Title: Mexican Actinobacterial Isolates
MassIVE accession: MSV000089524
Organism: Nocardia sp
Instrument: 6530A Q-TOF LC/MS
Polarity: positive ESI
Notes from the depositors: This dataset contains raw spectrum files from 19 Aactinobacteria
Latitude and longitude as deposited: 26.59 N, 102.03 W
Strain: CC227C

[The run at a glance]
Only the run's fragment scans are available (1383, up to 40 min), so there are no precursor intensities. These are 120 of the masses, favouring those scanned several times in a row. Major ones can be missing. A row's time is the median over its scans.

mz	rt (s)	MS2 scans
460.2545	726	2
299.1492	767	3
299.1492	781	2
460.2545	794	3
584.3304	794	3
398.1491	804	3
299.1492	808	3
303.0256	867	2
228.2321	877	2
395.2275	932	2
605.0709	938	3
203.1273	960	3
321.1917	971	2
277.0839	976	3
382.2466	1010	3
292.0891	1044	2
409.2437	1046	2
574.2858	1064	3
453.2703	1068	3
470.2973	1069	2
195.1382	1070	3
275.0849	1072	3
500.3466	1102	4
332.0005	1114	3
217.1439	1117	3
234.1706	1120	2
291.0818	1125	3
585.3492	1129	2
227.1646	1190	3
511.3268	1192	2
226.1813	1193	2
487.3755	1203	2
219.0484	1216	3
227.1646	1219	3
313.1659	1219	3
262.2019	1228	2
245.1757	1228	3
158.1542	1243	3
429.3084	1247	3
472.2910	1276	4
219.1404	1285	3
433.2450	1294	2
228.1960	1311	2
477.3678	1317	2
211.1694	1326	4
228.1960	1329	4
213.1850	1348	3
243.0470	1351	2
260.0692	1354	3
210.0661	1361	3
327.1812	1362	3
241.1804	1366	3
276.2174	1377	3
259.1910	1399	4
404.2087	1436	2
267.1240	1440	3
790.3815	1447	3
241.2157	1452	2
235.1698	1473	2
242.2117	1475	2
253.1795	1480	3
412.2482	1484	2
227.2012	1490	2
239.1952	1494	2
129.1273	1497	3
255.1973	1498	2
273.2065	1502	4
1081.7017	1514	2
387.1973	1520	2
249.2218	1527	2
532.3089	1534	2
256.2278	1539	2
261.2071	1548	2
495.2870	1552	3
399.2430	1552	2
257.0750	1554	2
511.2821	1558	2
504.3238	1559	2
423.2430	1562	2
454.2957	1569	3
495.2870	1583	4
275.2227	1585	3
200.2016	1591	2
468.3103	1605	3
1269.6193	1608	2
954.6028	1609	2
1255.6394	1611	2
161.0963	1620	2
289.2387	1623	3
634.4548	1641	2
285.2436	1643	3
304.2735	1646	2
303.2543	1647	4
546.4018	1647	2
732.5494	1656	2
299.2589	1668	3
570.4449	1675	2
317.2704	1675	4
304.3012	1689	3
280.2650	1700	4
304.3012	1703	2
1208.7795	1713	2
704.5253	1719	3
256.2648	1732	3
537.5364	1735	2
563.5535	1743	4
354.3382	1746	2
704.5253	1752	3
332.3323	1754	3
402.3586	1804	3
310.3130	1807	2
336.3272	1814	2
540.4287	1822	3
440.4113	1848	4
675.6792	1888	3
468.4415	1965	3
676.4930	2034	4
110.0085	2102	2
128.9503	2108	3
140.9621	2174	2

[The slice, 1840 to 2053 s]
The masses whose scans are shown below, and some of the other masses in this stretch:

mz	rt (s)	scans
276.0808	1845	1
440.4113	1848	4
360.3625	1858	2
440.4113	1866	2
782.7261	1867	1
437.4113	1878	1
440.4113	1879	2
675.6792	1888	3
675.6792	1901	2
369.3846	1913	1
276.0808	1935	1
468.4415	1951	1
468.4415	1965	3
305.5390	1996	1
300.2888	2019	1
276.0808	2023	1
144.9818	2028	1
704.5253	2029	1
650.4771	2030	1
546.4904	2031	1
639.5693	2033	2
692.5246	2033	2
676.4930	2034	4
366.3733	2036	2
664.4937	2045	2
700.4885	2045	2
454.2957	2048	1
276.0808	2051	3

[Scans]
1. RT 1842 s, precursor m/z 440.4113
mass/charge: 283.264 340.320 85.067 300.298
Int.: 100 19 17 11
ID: Ion formula probably C27H54NO3+. Estimated probability 0.54.
Fragment ions:
340.320 C21H42NO2+
283.264 C18H35O2+

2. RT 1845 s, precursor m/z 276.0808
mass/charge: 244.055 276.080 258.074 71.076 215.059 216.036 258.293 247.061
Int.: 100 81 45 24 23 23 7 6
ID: [M+H]+ of C13H13N3O2S, probably Collismycin A, COc1cc(-c2ccccn2)nc(C=NO)c1SC. Estimated probability 0.85.
Ranked candidates for C13H13N3O2S [M+H]+:
Collismycin A, COc1cc(-c2ccccn2)nc(C=NO)c1SC (0.85)
none of these (0.15)
Fragment ions:
276.080 C13H14N3O2S+ (precursor)
244.055 C12H10N3OS+

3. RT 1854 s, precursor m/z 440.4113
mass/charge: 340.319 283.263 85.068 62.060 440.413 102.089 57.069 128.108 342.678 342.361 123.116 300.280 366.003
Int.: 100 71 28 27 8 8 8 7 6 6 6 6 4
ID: Ion C27H54NO3+, likely [M+H]+ of C27H53NO3; structure open. Estimated probability 0.96.
Ranked candidates for C27H53NO3 [M+H]+:
CCCCCCCCCCCCCCCC(=O)OCCN1C(C)(C)CC(O)CC1(C)C (in silico) (0.20)
none of these (0.80)
Fragment ions:
440.413 C27H54NO3+ (precursor)
340.319 C21H42NO2+
283.263 C18H35O2+
128.108 C7H14NO+
123.116 C9H15+
62.060 C2H8NO+
57.069 C4H9+

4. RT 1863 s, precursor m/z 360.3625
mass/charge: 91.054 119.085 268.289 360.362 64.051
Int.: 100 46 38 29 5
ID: The ion is C25H46N+. Estimated probability 0.95.
Fragment ions:
360.362 C25H46N+ (precursor)
119.085 C9H11+
91.054 C7H7+

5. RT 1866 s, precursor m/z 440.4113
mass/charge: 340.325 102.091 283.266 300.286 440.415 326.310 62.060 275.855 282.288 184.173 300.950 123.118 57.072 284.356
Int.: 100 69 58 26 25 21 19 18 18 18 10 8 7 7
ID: Small ions: 123.118 C9H15+, 62.060 C2H8NO+.

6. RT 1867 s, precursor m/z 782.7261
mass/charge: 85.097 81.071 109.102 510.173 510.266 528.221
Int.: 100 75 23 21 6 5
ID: Ion formula probably C48H96NO6+. Some main peaks are unassigned, so the spectrum may be mixed.

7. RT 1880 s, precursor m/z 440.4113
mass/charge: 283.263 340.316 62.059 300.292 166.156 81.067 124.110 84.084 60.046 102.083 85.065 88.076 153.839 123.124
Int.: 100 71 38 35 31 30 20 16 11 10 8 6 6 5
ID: Ion C27H54NO3+, likely [M+H]+ of C27H53NO3; structure open. Estimated probability 0.93.
Ranked candidates for C27H53NO3 [M+H]+:
CCCCCCCCCCCCCCCC(=O)OCCN1C(C)(C)CC(O)CC1(C)C (in silico) (0.20)
none of these (0.80)
Fragment ions:
300.292 C18H38NO2+
283.263 C18H35O2+
88.076 C4H10NO+
85.065 C5H9O+
62.059 C2H8NO+
60.046 C2H6NO+

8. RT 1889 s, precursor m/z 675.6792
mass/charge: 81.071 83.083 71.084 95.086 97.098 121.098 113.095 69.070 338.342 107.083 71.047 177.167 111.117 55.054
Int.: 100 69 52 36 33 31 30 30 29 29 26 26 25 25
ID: The ion is C44H87N2O2+. A better scan would help confirm this. Estimated probability 0.94.
Fragment ions:
338.342 C22H44NO+
121.098 C4H13N2O2+
113.095 C7H13O+
111.117 C8H15+
107.083 C3H11N2O2+
95.086 C7H11+
81.071 C6H9+
71.084 C5H11+
69.070 C5H9+
55.054 C4H7+

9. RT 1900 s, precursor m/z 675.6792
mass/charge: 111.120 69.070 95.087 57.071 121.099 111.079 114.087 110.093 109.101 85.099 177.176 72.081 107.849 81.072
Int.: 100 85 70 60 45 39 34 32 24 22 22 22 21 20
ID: Ion formula probably C44H87N2O2+. A better scan would help confirm this. Estimated probability 0.87.
Fragment ions:
121.099 C9H13+
111.079 C7H11O+
109.101 C8H13+
95.087 C7H11+
72.081 C4H10N+
69.070 C5H9+
57.071 C4H9+

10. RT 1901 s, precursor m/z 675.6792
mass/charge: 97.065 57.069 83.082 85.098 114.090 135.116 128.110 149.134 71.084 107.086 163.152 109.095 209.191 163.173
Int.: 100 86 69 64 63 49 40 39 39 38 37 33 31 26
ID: Ion formula probably C44H87N2O2+. A better scan would help confirm this. Estimated probability 0.87.
Fragment ions:
209.191 C14H25O+
149.134 C11H17+
135.116 C10H15+
114.090 C6H12NO+
107.086 C8H11+
97.065 C6H9O+
71.084 C5H11+
57.069 C4H9+

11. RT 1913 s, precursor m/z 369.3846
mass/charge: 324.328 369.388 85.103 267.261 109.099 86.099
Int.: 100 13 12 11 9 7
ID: Mass differences fit C2H7N to 324.328. Small ions: 85.103 C6H13+. Candidate ion formulas, none certain: C23H49N2O+ 0.44.

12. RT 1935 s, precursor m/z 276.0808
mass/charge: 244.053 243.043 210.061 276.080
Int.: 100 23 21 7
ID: Likely Collismycin A, COc1cc(-c2ccccn2)nc(C=NO)c1SC or a close isomer (C13H13N3O2S, [M+H]+). Estimated probability 0.87.
Ranked candidates for C13H13N3O2S [M+H]+:
Collismycin A, COc1cc(-c2ccccn2)nc(C=NO)c1SC (0.31)
none of these (0.69)
Fragment ions:
276.080 C13H14N3O2S+ (precursor)
244.053 C12H10N3OS+

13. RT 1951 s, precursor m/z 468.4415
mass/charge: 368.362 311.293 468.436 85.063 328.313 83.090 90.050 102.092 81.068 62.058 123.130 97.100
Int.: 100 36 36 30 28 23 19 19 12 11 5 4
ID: Ion formula probably C29H58NO3+. Estimated probability 0.73.
Ranked candidates for C29H57NO3 [M+H]+:
CCCCCCCCCCCCCCCCCC(=O)OCCN1C(C)(C)CC(O)CC1(C)C (0.34)
none of these (0.66)
Fragment ions:
468.436 C29H58NO3+ (precursor)
311.293 C20H39O2+
102.092 C5H12NO+
97.100 C7H13+
85.063 C5H9O+
81.068 C6H9+
62.058 C2H8NO+

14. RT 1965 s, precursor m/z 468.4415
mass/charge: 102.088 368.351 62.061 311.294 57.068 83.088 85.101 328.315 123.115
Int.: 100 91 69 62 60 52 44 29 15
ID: The ion is C29H58NO3+. Estimated probability 1.00.
Fragment ions:
368.351 C23H46NO2+
311.294 C20H39O2+
123.115 C9H15+
85.101 C6H13+
62.061 C2H8NO+
57.068 C4H9+

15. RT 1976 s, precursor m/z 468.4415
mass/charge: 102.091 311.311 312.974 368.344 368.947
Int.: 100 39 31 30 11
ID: Ion formula probably C29H58NO3+. Estimated probability 0.60.
Fragment ions:
102.091 C5H12NO+

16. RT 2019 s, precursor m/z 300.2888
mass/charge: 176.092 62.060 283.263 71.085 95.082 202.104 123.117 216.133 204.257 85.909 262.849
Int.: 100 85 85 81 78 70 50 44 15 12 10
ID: NAE 16:0, C18H37NO2, [M+H]+; N-acylethanolamine by its class-specific fragments.
Fragment ions:
283.263 C18H35O2+
123.117 C9H15+
71.085 C5H11+
62.060 C2H8NO+

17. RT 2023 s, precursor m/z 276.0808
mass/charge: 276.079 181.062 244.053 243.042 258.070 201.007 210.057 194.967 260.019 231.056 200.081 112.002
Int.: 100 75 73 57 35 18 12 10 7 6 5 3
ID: [M+H]+ of C13H13N3O2S, probably Collismycin A, COc1cc(-c2ccccn2)nc(C=NO)c1SC. Estimated probability 0.82.
Ranked candidates for C13H13N3O2S [M+H]+:
Collismycin A, COc1cc(-c2ccccn2)nc(C=NO)c1SC (0.82)
none of these (0.18)
Fragment ions:
276.079 C13H14N3O2S+ (precursor)
258.070 C13H12N3OS+
244.053 C12H10N3OS+
231.056 C12H11N2OS+
200.081 C11H10N3O+

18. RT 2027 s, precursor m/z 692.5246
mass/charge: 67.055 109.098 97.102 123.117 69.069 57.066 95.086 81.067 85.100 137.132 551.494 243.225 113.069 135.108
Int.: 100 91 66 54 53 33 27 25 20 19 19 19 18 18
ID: Likely the lipid PE 32:0 (C37H74NO8P, [M+H]+). Estimated probability 0.71.
Fragment ions:
137.132 C10H17+
123.117 C9H15+
97.102 C7H13+
95.086 C7H11+
85.100 C6H13+
69.069 C5H9+
67.055 C5H7+

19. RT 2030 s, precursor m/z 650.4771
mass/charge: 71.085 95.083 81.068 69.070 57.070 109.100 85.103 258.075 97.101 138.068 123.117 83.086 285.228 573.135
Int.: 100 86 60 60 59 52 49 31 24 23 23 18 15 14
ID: Ion C34H69NO8P+, likely [M+H]+ of C34H68NO8P; structure open. Estimated probability 0.75.
Fragment ions:
123.117 C9H15+
109.100 C8H13+
97.101 C7H13+
85.103 C6H13+
83.086 C6H11+
81.068 C6H9+
71.085 C5H11+
69.070 C5H9+
57.070 C4H9+

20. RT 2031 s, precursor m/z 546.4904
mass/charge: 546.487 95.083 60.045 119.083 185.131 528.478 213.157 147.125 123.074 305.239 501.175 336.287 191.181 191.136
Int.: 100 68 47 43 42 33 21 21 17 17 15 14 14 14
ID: Mass differences fit H2O to 528.478. Small ions: 147.125 C5H15N4O+, 60.045 C2H6NO+.

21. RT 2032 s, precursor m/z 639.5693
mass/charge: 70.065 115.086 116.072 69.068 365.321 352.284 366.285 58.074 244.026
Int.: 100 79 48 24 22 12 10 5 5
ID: [M+H]+ of C38H74N2O5; a weak lead is 5-amino-2-(7-henicosanoyloxydodecanoylamino)pentanoic acid, CCCCCCCCCCCCCCCCCCCCC(=O)OC(CCCCC)CCCCCC(=O)NC(CCCN)C(=O)O or something close to it. Estimated probability 0.52.
Fragment ions:
352.284 C21H38NO3+
115.086 C5H11N2O+
70.065 C4H8N+
69.068 C5H9+

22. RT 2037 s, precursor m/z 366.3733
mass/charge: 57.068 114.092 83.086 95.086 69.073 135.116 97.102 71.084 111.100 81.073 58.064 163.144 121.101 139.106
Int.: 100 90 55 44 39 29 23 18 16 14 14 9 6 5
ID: Likely the lipid FA 24:1 amide (C24H47NO, [M+H]+). Estimated probability 0.77.
Fragment ions:
135.116 C10H15+
121.101 C9H13+
114.092 C6H12NO+
97.102 C7H13+
95.086 C7H11+
83.086 C6H11+
71.084 C5H11+
58.064 C3H8N+
57.068 C4H9+

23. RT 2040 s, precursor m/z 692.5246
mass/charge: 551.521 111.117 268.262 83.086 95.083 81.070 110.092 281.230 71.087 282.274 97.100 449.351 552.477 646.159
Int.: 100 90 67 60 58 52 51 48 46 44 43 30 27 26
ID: Ion formula probably C37H75NO8P+. Estimated probability 0.85.
Fragment ions:
552.477 C30H67NO5P+
268.262 C17H34NO+
111.117 C8H15+
97.100 C7H13+
83.086 C6H11+
81.070 C6H9+
71.087 C5H11+

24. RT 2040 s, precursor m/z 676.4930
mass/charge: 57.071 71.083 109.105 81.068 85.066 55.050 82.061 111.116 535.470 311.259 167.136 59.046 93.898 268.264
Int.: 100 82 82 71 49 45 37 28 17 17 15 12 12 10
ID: Likely the lipid PE 31:1 (C36H70NO8P, [M+H]+). Estimated probability 0.79.
Fragment ions:
535.470 C34H63O4+
311.259 C19H35O3+
268.264 C17H34NO+
111.116 C8H15+
85.066 C5H9O+
81.068 C6H9+
57.071 C4H9+

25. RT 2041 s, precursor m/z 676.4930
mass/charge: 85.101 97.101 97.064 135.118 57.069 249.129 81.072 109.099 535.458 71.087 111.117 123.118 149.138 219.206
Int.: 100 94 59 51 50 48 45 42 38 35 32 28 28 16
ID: Ion formula probably C36H71NO8P+. Estimated probability 0.79.
Fragment ions:
249.129 C18H17O+
135.118 C10H15+
123.118 C9H15+
111.117 C8H15+
97.101 C7H13+
97.064 C6H9O+
85.101 C6H13+
81.072 C6H9+
71.087 C5H11+
57.069 C4H9+

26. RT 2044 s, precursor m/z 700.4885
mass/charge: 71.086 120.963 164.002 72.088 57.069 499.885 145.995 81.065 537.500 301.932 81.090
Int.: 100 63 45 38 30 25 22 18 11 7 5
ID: Ion C36H72NNaO8P+, likely [M+Na]+ of C36H72NO8P; structure open. Estimated probability 0.82.
Fragment ions:
71.086 C5H11+
57.069 C4H9+

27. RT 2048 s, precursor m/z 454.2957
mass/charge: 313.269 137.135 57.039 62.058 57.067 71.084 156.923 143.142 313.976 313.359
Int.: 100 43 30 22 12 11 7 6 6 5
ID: lysophosphatidylethanolamine; LPE 16:0; C21H44NO7P; [M+H]+.
Fragment ions:
143.142 C9H19O+
71.084 C5H11+
62.058 C2H8NO+

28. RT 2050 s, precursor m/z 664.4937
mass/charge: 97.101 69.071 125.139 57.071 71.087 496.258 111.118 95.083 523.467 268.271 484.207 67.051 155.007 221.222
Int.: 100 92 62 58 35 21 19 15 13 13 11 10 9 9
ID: Ion formula probably C35H71NO8P+. Estimated probability 0.53.
Fragment ions:
523.467 C33H63O4+
111.118 C8H15+
97.101 C7H13+
69.071 C5H9+
57.071 C4H9+

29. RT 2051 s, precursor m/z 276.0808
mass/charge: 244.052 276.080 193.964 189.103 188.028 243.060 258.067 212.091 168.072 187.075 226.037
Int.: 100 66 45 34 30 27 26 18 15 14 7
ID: Tentatively Collismycin A, COc1cc(-c2ccccn2)nc(C=NO)c1SC (C13H13N3O2S, [M+H]+). Estimated probability 0.56.
Ranked candidates for C13H13N3O2S [M+H]+:
Collismycin A, COc1cc(-c2ccccn2)nc(C=NO)c1SC (0.56)
none of these (0.44)
Fragment ions:
276.080 C13H14N3O2S+ (precursor)
258.067 C13H12N3OS+
244.052 C12H10N3OS+
189.103 C11H13N2O+
188.028 C9H6N3S+
187.075 C12H11O2+

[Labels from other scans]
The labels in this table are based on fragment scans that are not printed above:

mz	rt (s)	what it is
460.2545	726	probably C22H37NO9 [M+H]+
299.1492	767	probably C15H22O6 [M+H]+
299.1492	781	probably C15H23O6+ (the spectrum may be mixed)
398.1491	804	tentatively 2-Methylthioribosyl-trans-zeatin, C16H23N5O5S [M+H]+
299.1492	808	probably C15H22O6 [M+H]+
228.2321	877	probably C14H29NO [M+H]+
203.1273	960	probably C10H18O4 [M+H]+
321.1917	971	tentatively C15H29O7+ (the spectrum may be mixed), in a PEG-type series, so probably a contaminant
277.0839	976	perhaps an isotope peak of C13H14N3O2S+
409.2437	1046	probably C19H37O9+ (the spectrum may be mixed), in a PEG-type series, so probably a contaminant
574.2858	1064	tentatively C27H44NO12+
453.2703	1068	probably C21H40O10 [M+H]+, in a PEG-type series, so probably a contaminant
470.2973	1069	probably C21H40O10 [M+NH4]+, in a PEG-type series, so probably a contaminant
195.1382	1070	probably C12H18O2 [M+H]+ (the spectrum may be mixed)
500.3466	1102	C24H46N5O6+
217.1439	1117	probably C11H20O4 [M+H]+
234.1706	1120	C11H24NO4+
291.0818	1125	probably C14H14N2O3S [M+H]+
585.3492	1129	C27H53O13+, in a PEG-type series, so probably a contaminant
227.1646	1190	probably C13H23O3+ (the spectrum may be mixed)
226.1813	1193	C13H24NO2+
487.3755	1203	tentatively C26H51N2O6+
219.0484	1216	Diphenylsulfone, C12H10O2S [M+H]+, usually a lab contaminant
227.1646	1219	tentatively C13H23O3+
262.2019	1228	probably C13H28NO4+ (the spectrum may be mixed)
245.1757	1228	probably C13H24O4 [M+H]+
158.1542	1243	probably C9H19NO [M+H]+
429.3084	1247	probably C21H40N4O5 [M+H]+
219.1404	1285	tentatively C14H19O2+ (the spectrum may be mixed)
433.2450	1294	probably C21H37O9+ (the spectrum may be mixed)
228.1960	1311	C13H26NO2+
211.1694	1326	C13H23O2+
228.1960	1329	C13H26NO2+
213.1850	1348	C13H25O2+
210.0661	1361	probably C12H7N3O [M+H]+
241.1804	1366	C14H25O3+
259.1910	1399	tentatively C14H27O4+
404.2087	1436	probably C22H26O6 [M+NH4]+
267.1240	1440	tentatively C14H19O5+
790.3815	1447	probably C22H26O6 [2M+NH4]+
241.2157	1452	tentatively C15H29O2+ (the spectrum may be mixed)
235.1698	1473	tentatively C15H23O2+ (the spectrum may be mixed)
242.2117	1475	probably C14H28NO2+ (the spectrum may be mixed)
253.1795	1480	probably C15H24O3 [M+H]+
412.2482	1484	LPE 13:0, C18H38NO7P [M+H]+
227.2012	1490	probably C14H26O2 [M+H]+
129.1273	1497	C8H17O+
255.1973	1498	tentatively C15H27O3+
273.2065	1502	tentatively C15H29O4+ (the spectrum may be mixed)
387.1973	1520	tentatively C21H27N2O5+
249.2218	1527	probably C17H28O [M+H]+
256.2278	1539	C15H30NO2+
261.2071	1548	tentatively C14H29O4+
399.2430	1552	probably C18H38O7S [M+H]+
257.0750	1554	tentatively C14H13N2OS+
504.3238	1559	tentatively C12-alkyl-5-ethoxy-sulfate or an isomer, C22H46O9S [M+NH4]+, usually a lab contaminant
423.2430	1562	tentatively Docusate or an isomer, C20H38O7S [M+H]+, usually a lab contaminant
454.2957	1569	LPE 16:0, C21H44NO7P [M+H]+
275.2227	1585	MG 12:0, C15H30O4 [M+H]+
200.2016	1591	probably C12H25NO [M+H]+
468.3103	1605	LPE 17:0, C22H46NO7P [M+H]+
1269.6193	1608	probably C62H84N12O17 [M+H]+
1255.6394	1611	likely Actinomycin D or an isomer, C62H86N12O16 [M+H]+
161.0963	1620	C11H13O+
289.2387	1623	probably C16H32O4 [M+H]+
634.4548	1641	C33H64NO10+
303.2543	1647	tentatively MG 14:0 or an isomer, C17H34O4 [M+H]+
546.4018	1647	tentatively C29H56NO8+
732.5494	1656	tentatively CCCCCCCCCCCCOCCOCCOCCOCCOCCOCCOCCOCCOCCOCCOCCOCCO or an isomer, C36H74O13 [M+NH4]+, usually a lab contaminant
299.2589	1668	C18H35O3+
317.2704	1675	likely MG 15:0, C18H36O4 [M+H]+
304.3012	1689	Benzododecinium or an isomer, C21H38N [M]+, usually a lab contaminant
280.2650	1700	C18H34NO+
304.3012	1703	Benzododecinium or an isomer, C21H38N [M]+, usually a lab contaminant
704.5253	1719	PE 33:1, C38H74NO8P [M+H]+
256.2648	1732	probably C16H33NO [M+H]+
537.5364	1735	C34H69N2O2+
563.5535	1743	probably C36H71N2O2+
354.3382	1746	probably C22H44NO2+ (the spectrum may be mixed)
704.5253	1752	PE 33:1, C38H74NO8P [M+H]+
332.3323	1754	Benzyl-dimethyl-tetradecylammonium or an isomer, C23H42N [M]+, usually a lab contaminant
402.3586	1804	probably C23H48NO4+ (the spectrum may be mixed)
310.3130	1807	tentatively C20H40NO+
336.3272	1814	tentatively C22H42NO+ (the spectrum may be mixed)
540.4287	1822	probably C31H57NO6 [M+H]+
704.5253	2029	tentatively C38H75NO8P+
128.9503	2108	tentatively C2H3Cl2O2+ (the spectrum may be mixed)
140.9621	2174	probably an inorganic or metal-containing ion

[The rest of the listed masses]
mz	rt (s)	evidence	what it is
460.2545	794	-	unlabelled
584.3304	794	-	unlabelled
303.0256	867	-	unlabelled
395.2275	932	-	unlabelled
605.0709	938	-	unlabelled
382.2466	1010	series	likely a PEG-type polymer or detergent, in a series 44.026 Da apart in neutral mass
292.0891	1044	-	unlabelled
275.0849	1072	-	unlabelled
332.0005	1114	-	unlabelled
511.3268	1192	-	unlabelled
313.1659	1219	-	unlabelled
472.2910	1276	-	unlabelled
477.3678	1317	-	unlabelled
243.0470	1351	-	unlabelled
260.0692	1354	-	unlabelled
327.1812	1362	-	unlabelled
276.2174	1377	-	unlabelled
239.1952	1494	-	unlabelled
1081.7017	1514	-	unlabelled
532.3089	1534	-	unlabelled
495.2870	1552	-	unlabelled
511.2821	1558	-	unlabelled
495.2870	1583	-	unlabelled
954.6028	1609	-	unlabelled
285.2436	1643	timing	probably [M+H-H2O]+ of the molecule that gives 303.2543 (tentatively MG 14:0 or an isomer)
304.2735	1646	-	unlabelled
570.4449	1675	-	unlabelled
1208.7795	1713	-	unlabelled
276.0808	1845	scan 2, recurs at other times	likely Collismycin A, C13H13N3O2S [M+H]+ (perhaps background, or a peak's tail)
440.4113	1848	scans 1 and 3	probably C27H53NO3 [M+H]+
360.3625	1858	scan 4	C25H46N+
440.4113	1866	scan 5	unlabelled
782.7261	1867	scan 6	tentatively C48H96NO6+ (the spectrum may be mixed)
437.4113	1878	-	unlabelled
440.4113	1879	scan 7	probably C27H53NO3 [M+H]+
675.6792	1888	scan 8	probably C44H87N2O2+
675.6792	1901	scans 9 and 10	tentatively C44H87N2O2+
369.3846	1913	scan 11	unlabelled
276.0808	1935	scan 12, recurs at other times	likely Collismycin A or an isomer, C13H13N3O2S [M+H]+ (perhaps background, or a peak's tail)
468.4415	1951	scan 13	tentatively C29H58NO3+
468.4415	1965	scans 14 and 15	C29H58NO3+
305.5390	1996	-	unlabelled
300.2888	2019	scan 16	NAE 16:0, C18H37NO2 [M+H]+
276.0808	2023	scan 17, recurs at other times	likely Collismycin A, C13H13N3O2S [M+H]+ (perhaps background, or a peak's tail)
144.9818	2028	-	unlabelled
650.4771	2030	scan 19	probably C34H68NO8P [M+H]+
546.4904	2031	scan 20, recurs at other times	unlabelled (perhaps background, or a peak's tail)
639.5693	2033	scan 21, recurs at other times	tentatively 5-amino-2-(7-henicosanoyloxydodecanoylamino)pentanoic acid or an isomer, C38H74N2O5 [M+H]+ (perhaps background, or a peak's tail)
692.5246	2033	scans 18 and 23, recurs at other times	likely PE 32:0, C37H74NO8P [M+H]+ (perhaps background, or a peak's tail)
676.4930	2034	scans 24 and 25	likely PE 31:1, C36H70NO8P [M+H]+
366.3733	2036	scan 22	likely FA 24:1 amide, C24H47NO [M+H]+
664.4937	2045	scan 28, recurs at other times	tentatively C35H71NO8P+ (perhaps background, or a peak's tail)
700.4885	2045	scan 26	probably C36H72NO8P [M+Na]+
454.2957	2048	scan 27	LPE 16:0, C21H44NO7P [M+H]+
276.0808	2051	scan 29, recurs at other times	tentatively Collismycin A, C13H13N3O2S [M+H]+ (perhaps background, or a peak's tail)
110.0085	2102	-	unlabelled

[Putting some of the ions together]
- At 1647 s, 2 masses probably come from one molecule, tentatively MG 14:0 or an isomer (C17H34O4): 303.2543 [M+H]+ and 285.2436 [M+H-H2O]+.